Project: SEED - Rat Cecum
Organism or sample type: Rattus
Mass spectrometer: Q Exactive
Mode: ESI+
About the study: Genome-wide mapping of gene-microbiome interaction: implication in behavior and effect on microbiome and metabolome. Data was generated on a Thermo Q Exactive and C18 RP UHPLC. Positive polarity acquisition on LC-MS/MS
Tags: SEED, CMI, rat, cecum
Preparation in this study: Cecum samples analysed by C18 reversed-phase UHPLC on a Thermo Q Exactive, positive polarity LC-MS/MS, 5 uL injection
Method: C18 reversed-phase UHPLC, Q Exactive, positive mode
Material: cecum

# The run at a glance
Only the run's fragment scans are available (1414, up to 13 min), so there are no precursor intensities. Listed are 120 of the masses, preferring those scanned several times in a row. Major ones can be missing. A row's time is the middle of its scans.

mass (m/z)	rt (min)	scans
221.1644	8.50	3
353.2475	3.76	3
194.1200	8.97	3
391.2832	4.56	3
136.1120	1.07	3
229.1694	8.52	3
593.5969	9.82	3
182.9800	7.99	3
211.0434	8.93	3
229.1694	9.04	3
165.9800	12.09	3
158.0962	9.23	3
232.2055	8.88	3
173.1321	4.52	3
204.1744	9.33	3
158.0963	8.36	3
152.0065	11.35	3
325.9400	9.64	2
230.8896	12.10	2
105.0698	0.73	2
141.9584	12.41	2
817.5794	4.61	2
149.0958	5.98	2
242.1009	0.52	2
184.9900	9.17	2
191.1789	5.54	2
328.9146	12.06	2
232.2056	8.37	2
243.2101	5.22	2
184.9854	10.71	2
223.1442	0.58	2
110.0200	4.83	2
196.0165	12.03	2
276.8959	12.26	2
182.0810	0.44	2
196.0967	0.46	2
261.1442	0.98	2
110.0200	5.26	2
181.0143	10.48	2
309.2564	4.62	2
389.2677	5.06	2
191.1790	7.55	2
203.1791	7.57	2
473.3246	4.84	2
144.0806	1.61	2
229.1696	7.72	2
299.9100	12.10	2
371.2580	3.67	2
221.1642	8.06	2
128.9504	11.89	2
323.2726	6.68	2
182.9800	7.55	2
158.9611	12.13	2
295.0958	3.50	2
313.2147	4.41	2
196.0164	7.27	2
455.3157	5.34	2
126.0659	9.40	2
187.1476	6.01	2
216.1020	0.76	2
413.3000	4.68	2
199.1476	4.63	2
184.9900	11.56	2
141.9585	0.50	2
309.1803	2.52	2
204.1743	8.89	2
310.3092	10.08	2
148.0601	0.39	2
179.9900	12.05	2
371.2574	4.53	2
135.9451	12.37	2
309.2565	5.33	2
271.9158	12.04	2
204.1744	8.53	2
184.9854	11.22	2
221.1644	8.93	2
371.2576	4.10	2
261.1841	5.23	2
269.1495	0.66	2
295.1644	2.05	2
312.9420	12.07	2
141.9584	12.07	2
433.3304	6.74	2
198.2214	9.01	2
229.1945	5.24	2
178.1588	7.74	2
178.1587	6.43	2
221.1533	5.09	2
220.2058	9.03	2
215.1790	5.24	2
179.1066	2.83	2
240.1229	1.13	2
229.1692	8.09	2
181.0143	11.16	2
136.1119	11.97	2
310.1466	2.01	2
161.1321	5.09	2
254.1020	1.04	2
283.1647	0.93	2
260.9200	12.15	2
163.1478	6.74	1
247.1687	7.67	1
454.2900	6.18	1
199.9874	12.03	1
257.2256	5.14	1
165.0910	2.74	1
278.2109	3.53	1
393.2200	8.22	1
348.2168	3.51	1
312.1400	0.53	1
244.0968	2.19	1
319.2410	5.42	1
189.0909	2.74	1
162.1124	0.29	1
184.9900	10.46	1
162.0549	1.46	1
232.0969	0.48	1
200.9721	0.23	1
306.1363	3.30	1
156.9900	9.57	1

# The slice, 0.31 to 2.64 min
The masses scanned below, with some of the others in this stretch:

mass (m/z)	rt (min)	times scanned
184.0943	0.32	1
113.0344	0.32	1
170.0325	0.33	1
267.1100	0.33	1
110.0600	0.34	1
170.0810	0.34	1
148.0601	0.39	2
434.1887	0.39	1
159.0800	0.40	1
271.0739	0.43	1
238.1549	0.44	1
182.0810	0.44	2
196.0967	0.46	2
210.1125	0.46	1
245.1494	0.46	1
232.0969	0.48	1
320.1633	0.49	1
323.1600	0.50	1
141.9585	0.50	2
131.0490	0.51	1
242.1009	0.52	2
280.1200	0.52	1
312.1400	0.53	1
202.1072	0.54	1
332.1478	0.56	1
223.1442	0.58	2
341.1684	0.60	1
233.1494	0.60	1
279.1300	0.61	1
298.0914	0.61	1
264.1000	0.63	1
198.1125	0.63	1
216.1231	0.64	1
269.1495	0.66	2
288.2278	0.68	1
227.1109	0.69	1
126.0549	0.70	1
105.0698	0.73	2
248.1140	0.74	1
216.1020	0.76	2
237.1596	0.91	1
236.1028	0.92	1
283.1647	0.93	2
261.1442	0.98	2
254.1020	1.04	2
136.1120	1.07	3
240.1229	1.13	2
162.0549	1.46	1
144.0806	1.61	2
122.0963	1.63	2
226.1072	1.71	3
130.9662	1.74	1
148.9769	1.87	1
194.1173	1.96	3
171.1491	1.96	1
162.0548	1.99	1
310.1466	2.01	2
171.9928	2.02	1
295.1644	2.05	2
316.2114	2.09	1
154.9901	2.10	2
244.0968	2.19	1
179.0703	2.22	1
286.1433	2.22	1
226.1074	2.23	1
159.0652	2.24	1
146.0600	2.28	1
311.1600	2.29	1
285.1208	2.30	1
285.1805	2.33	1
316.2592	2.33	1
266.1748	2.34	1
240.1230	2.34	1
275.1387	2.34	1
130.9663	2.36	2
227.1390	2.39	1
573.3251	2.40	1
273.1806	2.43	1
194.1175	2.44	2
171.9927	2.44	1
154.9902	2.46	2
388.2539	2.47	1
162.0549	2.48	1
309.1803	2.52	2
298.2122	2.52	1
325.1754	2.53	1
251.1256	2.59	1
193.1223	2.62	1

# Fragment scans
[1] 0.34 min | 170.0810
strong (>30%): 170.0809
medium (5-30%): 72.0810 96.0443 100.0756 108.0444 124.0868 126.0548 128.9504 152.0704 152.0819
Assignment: Composition C8H12NO3+; not identified further.
Fragment ions: m/z 170.0809 C8H12NO3+ precursor | m/z 152.0704 C8H10NO2+ loss of H2O | m/z 126.0548 C6H8NO2+ loss of C2H4O | m/z 108.0444 C6H6NO+ loss of C2H6O2 | m/z 100.0756 C5H10NO+ loss of C3H2O2 | m/z 96.0443 C5H6NO+ loss of C3H6O2 | m/z 72.0810 C4H10N+ loss of C4H2O3

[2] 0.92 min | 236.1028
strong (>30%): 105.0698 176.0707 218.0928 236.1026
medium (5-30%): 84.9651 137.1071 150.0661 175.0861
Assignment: Likely formula C11H13N3O3 ([M+H]+, ion C11H14N3O3+).
Fragment ions: m/z 236.1026 C11H14N3O3+ precursor | m/z 218.0928 C11H12N3O2+ loss of H2O | m/z 176.0707 C10H10NO2+ loss of CH4N2O | m/z 175.0861 C10H11N2O+ loss of CH3NO2 | m/z 150.0661 C7H8N3O+ loss of C4H6O2 | m/z 137.1071 C8H13N2+ loss of C3HNO3 | m/z 105.0698 C8H9+

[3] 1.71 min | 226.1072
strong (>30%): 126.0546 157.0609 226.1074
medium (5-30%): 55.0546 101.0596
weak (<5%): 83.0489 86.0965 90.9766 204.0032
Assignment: Best ion formula, uncertain: C11H16NO4+.
Candidates for C11H15NO4 [M+H]+, with the chance of each: 5-(3-hydroxy-2-methyl-4-oxo-1-pyridinyl)pentanoic acid, Cc1c(O)c(=O)ccn1CCCCC(=O)O (0.35) | other (0.65)
Fragment ions: m/z 226.1074 C11H16NO4+ precursor | m/z 126.0546 C6H8NO2+ | m/z 101.0596 C5H9O2+ | m/z 86.0965 C5H12N+ | m/z 83.0489 C5H7O+ | m/z 55.0546 C4H7+

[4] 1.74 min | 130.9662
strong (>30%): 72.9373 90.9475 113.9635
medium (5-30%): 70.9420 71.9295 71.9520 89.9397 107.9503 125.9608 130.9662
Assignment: Reads as inorganic or metal-containing ion.

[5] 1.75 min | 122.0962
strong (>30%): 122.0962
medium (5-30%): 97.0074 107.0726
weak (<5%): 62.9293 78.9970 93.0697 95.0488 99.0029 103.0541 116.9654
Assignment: Likely formula C8H11N ([M+H]+, ion C8H12N+).

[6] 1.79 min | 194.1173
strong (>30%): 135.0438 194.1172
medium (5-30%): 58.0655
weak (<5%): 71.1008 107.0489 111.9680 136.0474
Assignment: Tentatively (4-carboxyphenyl)methyl-trimethylazanium, C[N+](C)(C)Cc1ccc(C(=O)O)cc1 (C11H16NO2, [M]+).
Candidates for C11H16NO2 [M]+, with the chance of each: (4-carboxyphenyl)methyl-trimethylazanium, C[N+](C)(C)Cc1ccc(C(=O)O)cc1 (0.58) | (3-carboxyphenyl)methyl-trimethylazanium, C[N+](C)(C)Cc1cccc(C(=O)O)c1 (0.06) | other (0.36)
Fragment ions: m/z 194.1172 C11H16NO2+ precursor | m/z 135.0438 C8H7O2+ loss of C3H9N | m/z 58.0655 C3H8N+

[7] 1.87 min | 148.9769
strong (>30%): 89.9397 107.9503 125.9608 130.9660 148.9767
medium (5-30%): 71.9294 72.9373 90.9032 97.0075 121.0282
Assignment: Reads as inorganic or metal-containing ion.

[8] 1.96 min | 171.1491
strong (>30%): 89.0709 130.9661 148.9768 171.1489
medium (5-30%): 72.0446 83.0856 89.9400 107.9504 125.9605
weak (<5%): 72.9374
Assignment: Best ion formula, uncertain: C9H19N2O+. Much of the strong signal is not assigned to this ion.

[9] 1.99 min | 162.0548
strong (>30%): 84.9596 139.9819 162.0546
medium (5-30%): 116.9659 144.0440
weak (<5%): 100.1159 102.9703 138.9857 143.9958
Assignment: Reads as magnesium adduct ion (MgC3H12N3OS+).

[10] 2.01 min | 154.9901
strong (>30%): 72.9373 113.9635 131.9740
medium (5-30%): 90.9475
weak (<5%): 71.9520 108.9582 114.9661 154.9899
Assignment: Reads as inorganic or metal-containing ion.

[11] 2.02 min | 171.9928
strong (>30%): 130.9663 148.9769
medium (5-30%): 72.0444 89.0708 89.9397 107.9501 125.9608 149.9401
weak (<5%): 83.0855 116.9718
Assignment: Reads as inorganic or metal-containing ion.

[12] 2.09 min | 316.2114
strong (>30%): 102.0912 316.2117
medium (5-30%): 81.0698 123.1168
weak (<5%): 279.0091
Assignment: Likely formula C16H29NO5 ([M+H]+, ion C16H30NO5+). Class: Fatty Acyls.
Candidates for C16H29NO5 [M+H]+, with the chance of each: COC(=O)CCC(=O)OCCN1C(C)(C)CC(O)CC1(C)C (0.11) | CC1(C)CC(OC(=O)CCCC(=O)O)CC(C)(C)N1CCO (in silico) (0.03) | COC(=O)CCC(=O)OC1CC(C)(C)N(CCO)C(C)(C)C1 (in silico) (0.03) | other (0.83)
Fragment ions: m/z 316.2117 C16H30NO5+ precursor | m/z 123.1168 C9H15+ | m/z 102.0912 C5H12NO+ | m/z 81.0698 C6H9+

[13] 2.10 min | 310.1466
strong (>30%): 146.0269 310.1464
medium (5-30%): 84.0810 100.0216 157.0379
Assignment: Best ion formula, uncertain: C16H24NO3S+. This scan alone may not settle the call.
Candidates for C16H23NO3S [M+H]+, with the chance of each: CCC(C)(C)c1ccc(OCC2NC(C(=O)O)CS2)cc1 (0.24) | Cc1ccc(C(C)(C)C)c(OCC2NC(C(=O)O)CS2)c1 (0.07) | other (0.69)
Fragment ions: m/z 310.1464 C16H24NO3S+ precursor | m/z 146.0269 C5H8NO2S+ | m/z 100.0216 C4H6NS+ | m/z 84.0810 C5H10N+

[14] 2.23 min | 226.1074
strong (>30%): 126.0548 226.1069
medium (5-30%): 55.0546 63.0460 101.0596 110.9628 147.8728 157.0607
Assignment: Best ion formula, uncertain: C11H16NO4+.
Candidates for C11H15NO4 [M+H]+, with the chance of each: 5-(3-hydroxy-2-methyl-4-oxo-1-pyridinyl)pentanoic acid, Cc1c(O)c(=O)ccn1CCCCC(=O)O (0.35) | other (0.65)
Fragment ions: m/z 226.1069 C11H16NO4+ precursor | m/z 126.0548 C6H8NO2+ | m/z 101.0596 C5H9O2+ | m/z 55.0546 C4H7+

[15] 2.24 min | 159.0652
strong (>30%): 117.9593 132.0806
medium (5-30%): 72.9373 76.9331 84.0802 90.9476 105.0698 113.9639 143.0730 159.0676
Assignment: By mass alone: 105.0698 C8H9+. No confident formula. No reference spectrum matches.

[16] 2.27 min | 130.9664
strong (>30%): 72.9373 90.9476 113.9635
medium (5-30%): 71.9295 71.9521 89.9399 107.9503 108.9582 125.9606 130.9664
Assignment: Reads as inorganic or metal-containing ion.

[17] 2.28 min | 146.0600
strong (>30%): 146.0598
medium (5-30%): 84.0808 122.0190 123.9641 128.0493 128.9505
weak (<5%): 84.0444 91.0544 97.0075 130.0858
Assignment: Composition C9H8NO+; not identified further.

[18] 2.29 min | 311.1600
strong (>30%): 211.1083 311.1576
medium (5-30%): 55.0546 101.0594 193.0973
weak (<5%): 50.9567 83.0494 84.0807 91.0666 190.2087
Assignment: Ranked ion formulas (unconfirmed): C15H23N2O5+ 0.55. If right, neutral C15H22N2O5, [M+H]+. If C15H23N2O5+: assigned product ions: 211.1083 C10H15N2O3+, 193.0973 C10H13N2O2+, 101.0594 C5H9O2+, 84.0807 C5H10N+, 83.0494 C5H7O+, 55.0546 C4H7+. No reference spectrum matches.

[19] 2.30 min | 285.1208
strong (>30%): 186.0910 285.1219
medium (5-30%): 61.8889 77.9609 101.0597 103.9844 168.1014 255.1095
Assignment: Likely formula C14H18N2O3 ([M+Na]+, ion C14H18N2NaO3+). This scan alone may not settle the call.
Fragment ions: m/z 285.1219 C14H18N2NaO3+ precursor | m/z 255.1095 C13H16N2NaO2+ loss of CH2O | m/z 186.0910 C12H12NO+ loss of C2H6NNaO2 | m/z 168.1014 C9H14NO2+ | m/z 101.0597 C5H9O2+

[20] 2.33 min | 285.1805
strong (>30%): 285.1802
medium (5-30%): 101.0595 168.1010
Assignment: Best ion formula, uncertain: C14H25N2O4+. This scan alone may not settle the call.
Fragment ions: m/z 285.1802 C14H25N2O4+ precursor | m/z 168.1010 C9H14NO2+ | m/z 101.0595 C5H9O2+

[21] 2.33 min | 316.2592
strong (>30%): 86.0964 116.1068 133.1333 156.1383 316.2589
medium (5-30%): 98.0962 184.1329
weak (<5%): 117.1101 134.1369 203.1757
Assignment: Ranked ion formulas (unconfirmed): C16H34N3O3+ 0.83. If right, neutral C16H33N3O3, [M+H]+. If C16H34N3O3+: assigned product ions: 184.1329 C10H18NO2+, 156.1383 C9H18NO+, 133.1333 C6H17N2O+, 116.1068 C6H14NO+, 98.0962 C6H12N+, 86.0964 C5H12N+. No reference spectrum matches.

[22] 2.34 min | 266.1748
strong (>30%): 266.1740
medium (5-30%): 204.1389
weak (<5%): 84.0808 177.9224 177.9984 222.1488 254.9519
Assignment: Best ion formula, uncertain: C15H24NO3+.
Fragment ions: m/z 266.1740 C15H24NO3+ precursor | m/z 222.1488 C13H20NO2+ loss of C2H4O | m/z 204.1389 C13H18NO+ loss of C2H6O2 | m/z 84.0808 C5H10N+

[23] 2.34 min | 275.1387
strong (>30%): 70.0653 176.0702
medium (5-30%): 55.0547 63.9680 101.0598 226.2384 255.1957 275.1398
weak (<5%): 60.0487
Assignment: Likely formula C15H18N2O3 ([M+H]+, ion C15H19N2O3+).
Candidates for C15H18N2O3 [M+H]+, with the chance of each: O=C(O)C1Cc2ccccc2CN1C(=O)C1CCCN1 (0.18) | O=C(O)C1Cc2ccccc2C(C(=O)C2CCCN2)N1 (in silico) (0.07) | other (0.75)
Fragment ions: m/z 275.1398 C15H19N2O3+ precursor | m/z 176.0702 C10H10NO2+ loss of C5H9NO | m/z 101.0598 C5H9O2+ | m/z 70.0653 C4H8N+ | m/z 55.0547 C4H7+

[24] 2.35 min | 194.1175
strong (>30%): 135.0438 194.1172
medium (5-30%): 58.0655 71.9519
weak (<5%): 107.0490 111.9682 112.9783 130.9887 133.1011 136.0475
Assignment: [M]+ of C11H16NO2; a weak lead is (4-carboxyphenyl)methyl-trimethylazanium, C[N+](C)(C)Cc1ccc(C(=O)O)cc1 or something close to it.
Candidates for C11H16NO2 [M]+, with the chance of each: (4-carboxyphenyl)methyl-trimethylazanium, C[N+](C)(C)Cc1ccc(C(=O)O)cc1 (0.35) | (3-carboxyphenyl)methyl-trimethylazanium, C[N+](C)(C)Cc1cccc(C(=O)O)c1 (0.06) | other (0.59)
Fragment ions: m/z 194.1172 C11H16NO2+ precursor | m/z 135.0438 C8H7O2+ loss of C3H9N | m/z 58.0655 C3H8N+

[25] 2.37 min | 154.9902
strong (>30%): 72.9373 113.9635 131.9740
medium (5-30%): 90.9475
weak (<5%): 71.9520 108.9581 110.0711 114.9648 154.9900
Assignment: Reads as inorganic or metal-containing ion.

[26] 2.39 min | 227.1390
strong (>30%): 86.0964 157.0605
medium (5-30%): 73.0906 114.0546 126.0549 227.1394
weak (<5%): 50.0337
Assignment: [M+H]+ of C11H18N2O3, probably pentobarbital, CCCC(C)C1(CC)C(=O)NC(=O)NC1=O.
Candidates for C11H18N2O3 [M+H]+, with the chance of each: pentobarbital, CCCC(C)C1(CC)C(=O)NC(=O)NC1=O (0.71) | 5-ethyl-5-pentan-3-yl-1,3-diazinane-2,4,6-trione, CCC(CC)C1(CC)C(=O)NC(=O)NC1=O (0.05) | other (0.24)
Fragment ions: m/z 227.1394 C11H19N2O3+ precursor | m/z 157.0605 C6H9N2O3+ (*C1(CC)C(=O)NC(=O)NC1=O) | m/z 126.0549 C6H8NO2+ | m/z 114.0546 C5H8NO2+ | m/z 86.0964 C5H12N+

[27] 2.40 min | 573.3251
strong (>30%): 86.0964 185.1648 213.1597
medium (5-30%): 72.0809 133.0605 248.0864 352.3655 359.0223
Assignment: By mass alone: 86.0964 C5H12N+, 72.0809 C4H10N+. No confident formula. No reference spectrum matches.

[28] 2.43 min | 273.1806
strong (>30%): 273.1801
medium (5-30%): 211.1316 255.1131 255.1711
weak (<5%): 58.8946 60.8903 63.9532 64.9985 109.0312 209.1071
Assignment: Best ion formula, uncertain: C13H25N2O4+. This scan alone may not settle the call.

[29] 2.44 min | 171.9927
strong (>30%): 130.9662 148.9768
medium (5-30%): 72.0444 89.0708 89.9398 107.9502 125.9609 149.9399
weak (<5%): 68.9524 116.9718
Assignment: Reads as inorganic or metal-containing ion.

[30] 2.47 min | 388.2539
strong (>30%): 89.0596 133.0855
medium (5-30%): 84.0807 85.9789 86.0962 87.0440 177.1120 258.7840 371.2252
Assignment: [M+NH4]+ of C16H34O9, probably Octaethylene glycol, OCCOCCOCCOCCOCCOCCOCCOCCO. Class: Organooxygen compounds.
Candidates for C16H34O9 [M+NH4]+, with the chance of each: Octaethylene glycol, OCCOCCOCCOCCOCCOCCOCCOCCO (0.90) | other (0.10)
Fragment ions: m/z 177.1120 C8H17O4+ (*CCOCCOCCOCCO) | m/z 133.0855 C6H13O3+ (*CCOCCOCCO) | m/z 89.0596 C4H9O2+ (*CCOCCO) | m/z 87.0440 C4H7O2+

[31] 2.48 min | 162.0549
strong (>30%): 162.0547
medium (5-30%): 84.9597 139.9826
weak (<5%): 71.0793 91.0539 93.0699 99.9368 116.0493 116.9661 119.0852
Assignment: Best ion formula, uncertain: C9H8NO2+. This scan alone may not settle the call.

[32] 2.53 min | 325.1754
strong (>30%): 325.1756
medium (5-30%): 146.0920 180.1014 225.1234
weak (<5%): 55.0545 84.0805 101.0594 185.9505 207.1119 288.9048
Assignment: Best ion formula, uncertain: C16H25N2O5+. This scan alone may not settle the call.
Fragment ions: m/z 325.1756 C16H25N2O5+ precursor | m/z 225.1234 C11H17N2O3+ | m/z 207.1119 C11H15N2O2+ | m/z 180.1014 C10H14NO2+ | m/z 101.0594 C5H9O2+ | m/z 84.0805 C5H10N+ | m/z 55.0545 C4H7+

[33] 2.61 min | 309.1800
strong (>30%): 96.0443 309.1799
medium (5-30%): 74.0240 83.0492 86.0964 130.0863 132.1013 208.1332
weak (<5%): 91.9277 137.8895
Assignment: Best ion formula, uncertain: C16H25N2O4+. This scan alone may not settle the call.
Fragment ions: m/z 309.1799 C16H25N2O4+ precursor | m/z 208.1332 C12H18NO2+ | m/z 132.1013 C6H14NO2+ | m/z 130.0863 C6H12NO2+ | m/z 96.0443 C5H6NO+ | m/z 86.0964 C5H12N+ | m/z 83.0492 C5H7O+ | m/z 74.0240 C2H4NO2+

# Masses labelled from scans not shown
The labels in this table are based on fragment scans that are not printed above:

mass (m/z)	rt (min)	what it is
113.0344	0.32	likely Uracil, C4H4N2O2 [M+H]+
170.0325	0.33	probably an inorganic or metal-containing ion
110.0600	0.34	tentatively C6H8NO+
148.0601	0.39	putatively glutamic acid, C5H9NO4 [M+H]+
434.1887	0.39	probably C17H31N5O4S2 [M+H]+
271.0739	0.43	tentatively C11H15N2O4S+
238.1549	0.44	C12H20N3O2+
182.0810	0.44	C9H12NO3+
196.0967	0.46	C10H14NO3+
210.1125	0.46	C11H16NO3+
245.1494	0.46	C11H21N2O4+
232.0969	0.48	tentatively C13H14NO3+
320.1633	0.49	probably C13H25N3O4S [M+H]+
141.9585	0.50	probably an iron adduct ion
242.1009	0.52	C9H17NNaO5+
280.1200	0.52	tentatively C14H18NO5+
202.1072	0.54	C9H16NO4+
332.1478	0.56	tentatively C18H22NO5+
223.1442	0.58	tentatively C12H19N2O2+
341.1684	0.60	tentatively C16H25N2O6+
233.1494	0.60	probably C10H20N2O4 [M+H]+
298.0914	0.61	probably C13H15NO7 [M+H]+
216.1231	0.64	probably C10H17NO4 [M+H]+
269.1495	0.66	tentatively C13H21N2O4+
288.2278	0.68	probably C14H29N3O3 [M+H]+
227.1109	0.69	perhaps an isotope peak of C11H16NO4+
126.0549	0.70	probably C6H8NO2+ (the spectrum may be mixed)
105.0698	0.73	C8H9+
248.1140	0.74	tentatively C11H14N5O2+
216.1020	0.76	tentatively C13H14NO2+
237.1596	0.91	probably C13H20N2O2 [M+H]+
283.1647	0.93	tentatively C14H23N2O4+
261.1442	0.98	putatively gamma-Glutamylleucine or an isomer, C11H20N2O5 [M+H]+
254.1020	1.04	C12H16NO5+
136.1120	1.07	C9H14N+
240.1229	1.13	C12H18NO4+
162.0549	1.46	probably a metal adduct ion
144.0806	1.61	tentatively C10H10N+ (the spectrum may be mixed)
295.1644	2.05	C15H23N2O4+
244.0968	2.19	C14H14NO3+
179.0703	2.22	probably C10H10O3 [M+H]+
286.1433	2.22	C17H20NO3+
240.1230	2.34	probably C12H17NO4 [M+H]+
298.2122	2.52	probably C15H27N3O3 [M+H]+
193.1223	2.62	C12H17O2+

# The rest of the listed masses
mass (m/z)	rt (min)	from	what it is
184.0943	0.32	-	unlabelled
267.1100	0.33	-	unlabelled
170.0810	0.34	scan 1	C8H12NO3+
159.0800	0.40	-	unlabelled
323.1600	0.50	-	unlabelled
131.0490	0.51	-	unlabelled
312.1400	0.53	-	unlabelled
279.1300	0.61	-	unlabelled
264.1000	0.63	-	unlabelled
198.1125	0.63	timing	probably [M+H-H2O]+ of the molecule that gives 216.1231 (C10H17NO4)
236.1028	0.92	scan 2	probably C11H13N3O3 [M+H]+
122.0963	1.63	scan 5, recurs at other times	probably C8H11N [M+H]+ (perhaps background, or a peak's tail)
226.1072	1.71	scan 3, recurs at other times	tentatively C11H16NO4+ (perhaps background, or a peak's tail)
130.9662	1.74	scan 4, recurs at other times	probably an inorganic or metal-containing ion (perhaps background, or a peak's tail)
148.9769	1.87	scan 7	probably an inorganic or metal-containing ion
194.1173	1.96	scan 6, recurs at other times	tentatively (4-carboxyphenyl)methyl-trimethylazanium, C11H16NO2 [M]+, usually a lab contaminant (perhaps background, or a peak's tail)
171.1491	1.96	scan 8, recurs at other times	tentatively C9H19N2O+ (the spectrum may be mixed) (perhaps background, or a peak's tail)
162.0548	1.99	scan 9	probably a magnesium adduct ion
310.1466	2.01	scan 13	tentatively C16H24NO3S+
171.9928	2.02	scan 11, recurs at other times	probably an inorganic or metal-containing ion (perhaps background, or a peak's tail)
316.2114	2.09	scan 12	probably C16H29NO5 [M+H]+
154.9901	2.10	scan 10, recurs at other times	probably an inorganic or metal-containing ion (perhaps background, or a peak's tail)
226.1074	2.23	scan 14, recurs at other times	tentatively C11H16NO4+ (perhaps background, or a peak's tail)
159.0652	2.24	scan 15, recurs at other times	unlabelled (perhaps background, or a peak's tail)
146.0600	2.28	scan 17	probably C9H8NO+
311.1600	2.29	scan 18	unlabelled
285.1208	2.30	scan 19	probably C14H18N2O3 [M+Na]+
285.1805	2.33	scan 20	tentatively C14H25N2O4+
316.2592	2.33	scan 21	unlabelled
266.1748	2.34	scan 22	tentatively C15H24NO3+
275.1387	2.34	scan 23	probably C15H18N2O3 [M+H]+
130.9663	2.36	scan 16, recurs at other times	probably an inorganic or metal-containing ion (perhaps background, or a peak's tail)
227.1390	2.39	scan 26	likely pentobarbital, C11H18N2O3 [M+H]+
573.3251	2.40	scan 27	unlabelled
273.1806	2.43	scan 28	tentatively C13H25N2O4+
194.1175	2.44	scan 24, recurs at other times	tentatively (4-carboxyphenyl)methyl-trimethylazanium or an isomer, C11H16NO2 [M]+, usually a lab contaminant (perhaps background, or a peak's tail)
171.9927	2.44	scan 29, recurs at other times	probably an inorganic or metal-containing ion (perhaps background, or a peak's tail)
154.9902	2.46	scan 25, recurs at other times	probably an inorganic or metal-containing ion (perhaps background, or a peak's tail)
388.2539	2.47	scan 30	likely Octaethylene glycol, C16H34O9 [M+NH4]+, usually a lab contaminant
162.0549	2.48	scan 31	tentatively C9H8NO2+
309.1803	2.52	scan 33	tentatively C16H25N2O4+
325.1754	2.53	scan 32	tentatively C16H25N2O5+
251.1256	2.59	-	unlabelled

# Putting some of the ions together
- At 0.64 min, 2 masses probably come from one molecule, C10H17NO4: 216.1231 [M+H]+ and 198.1125 [M+H-H2O]+.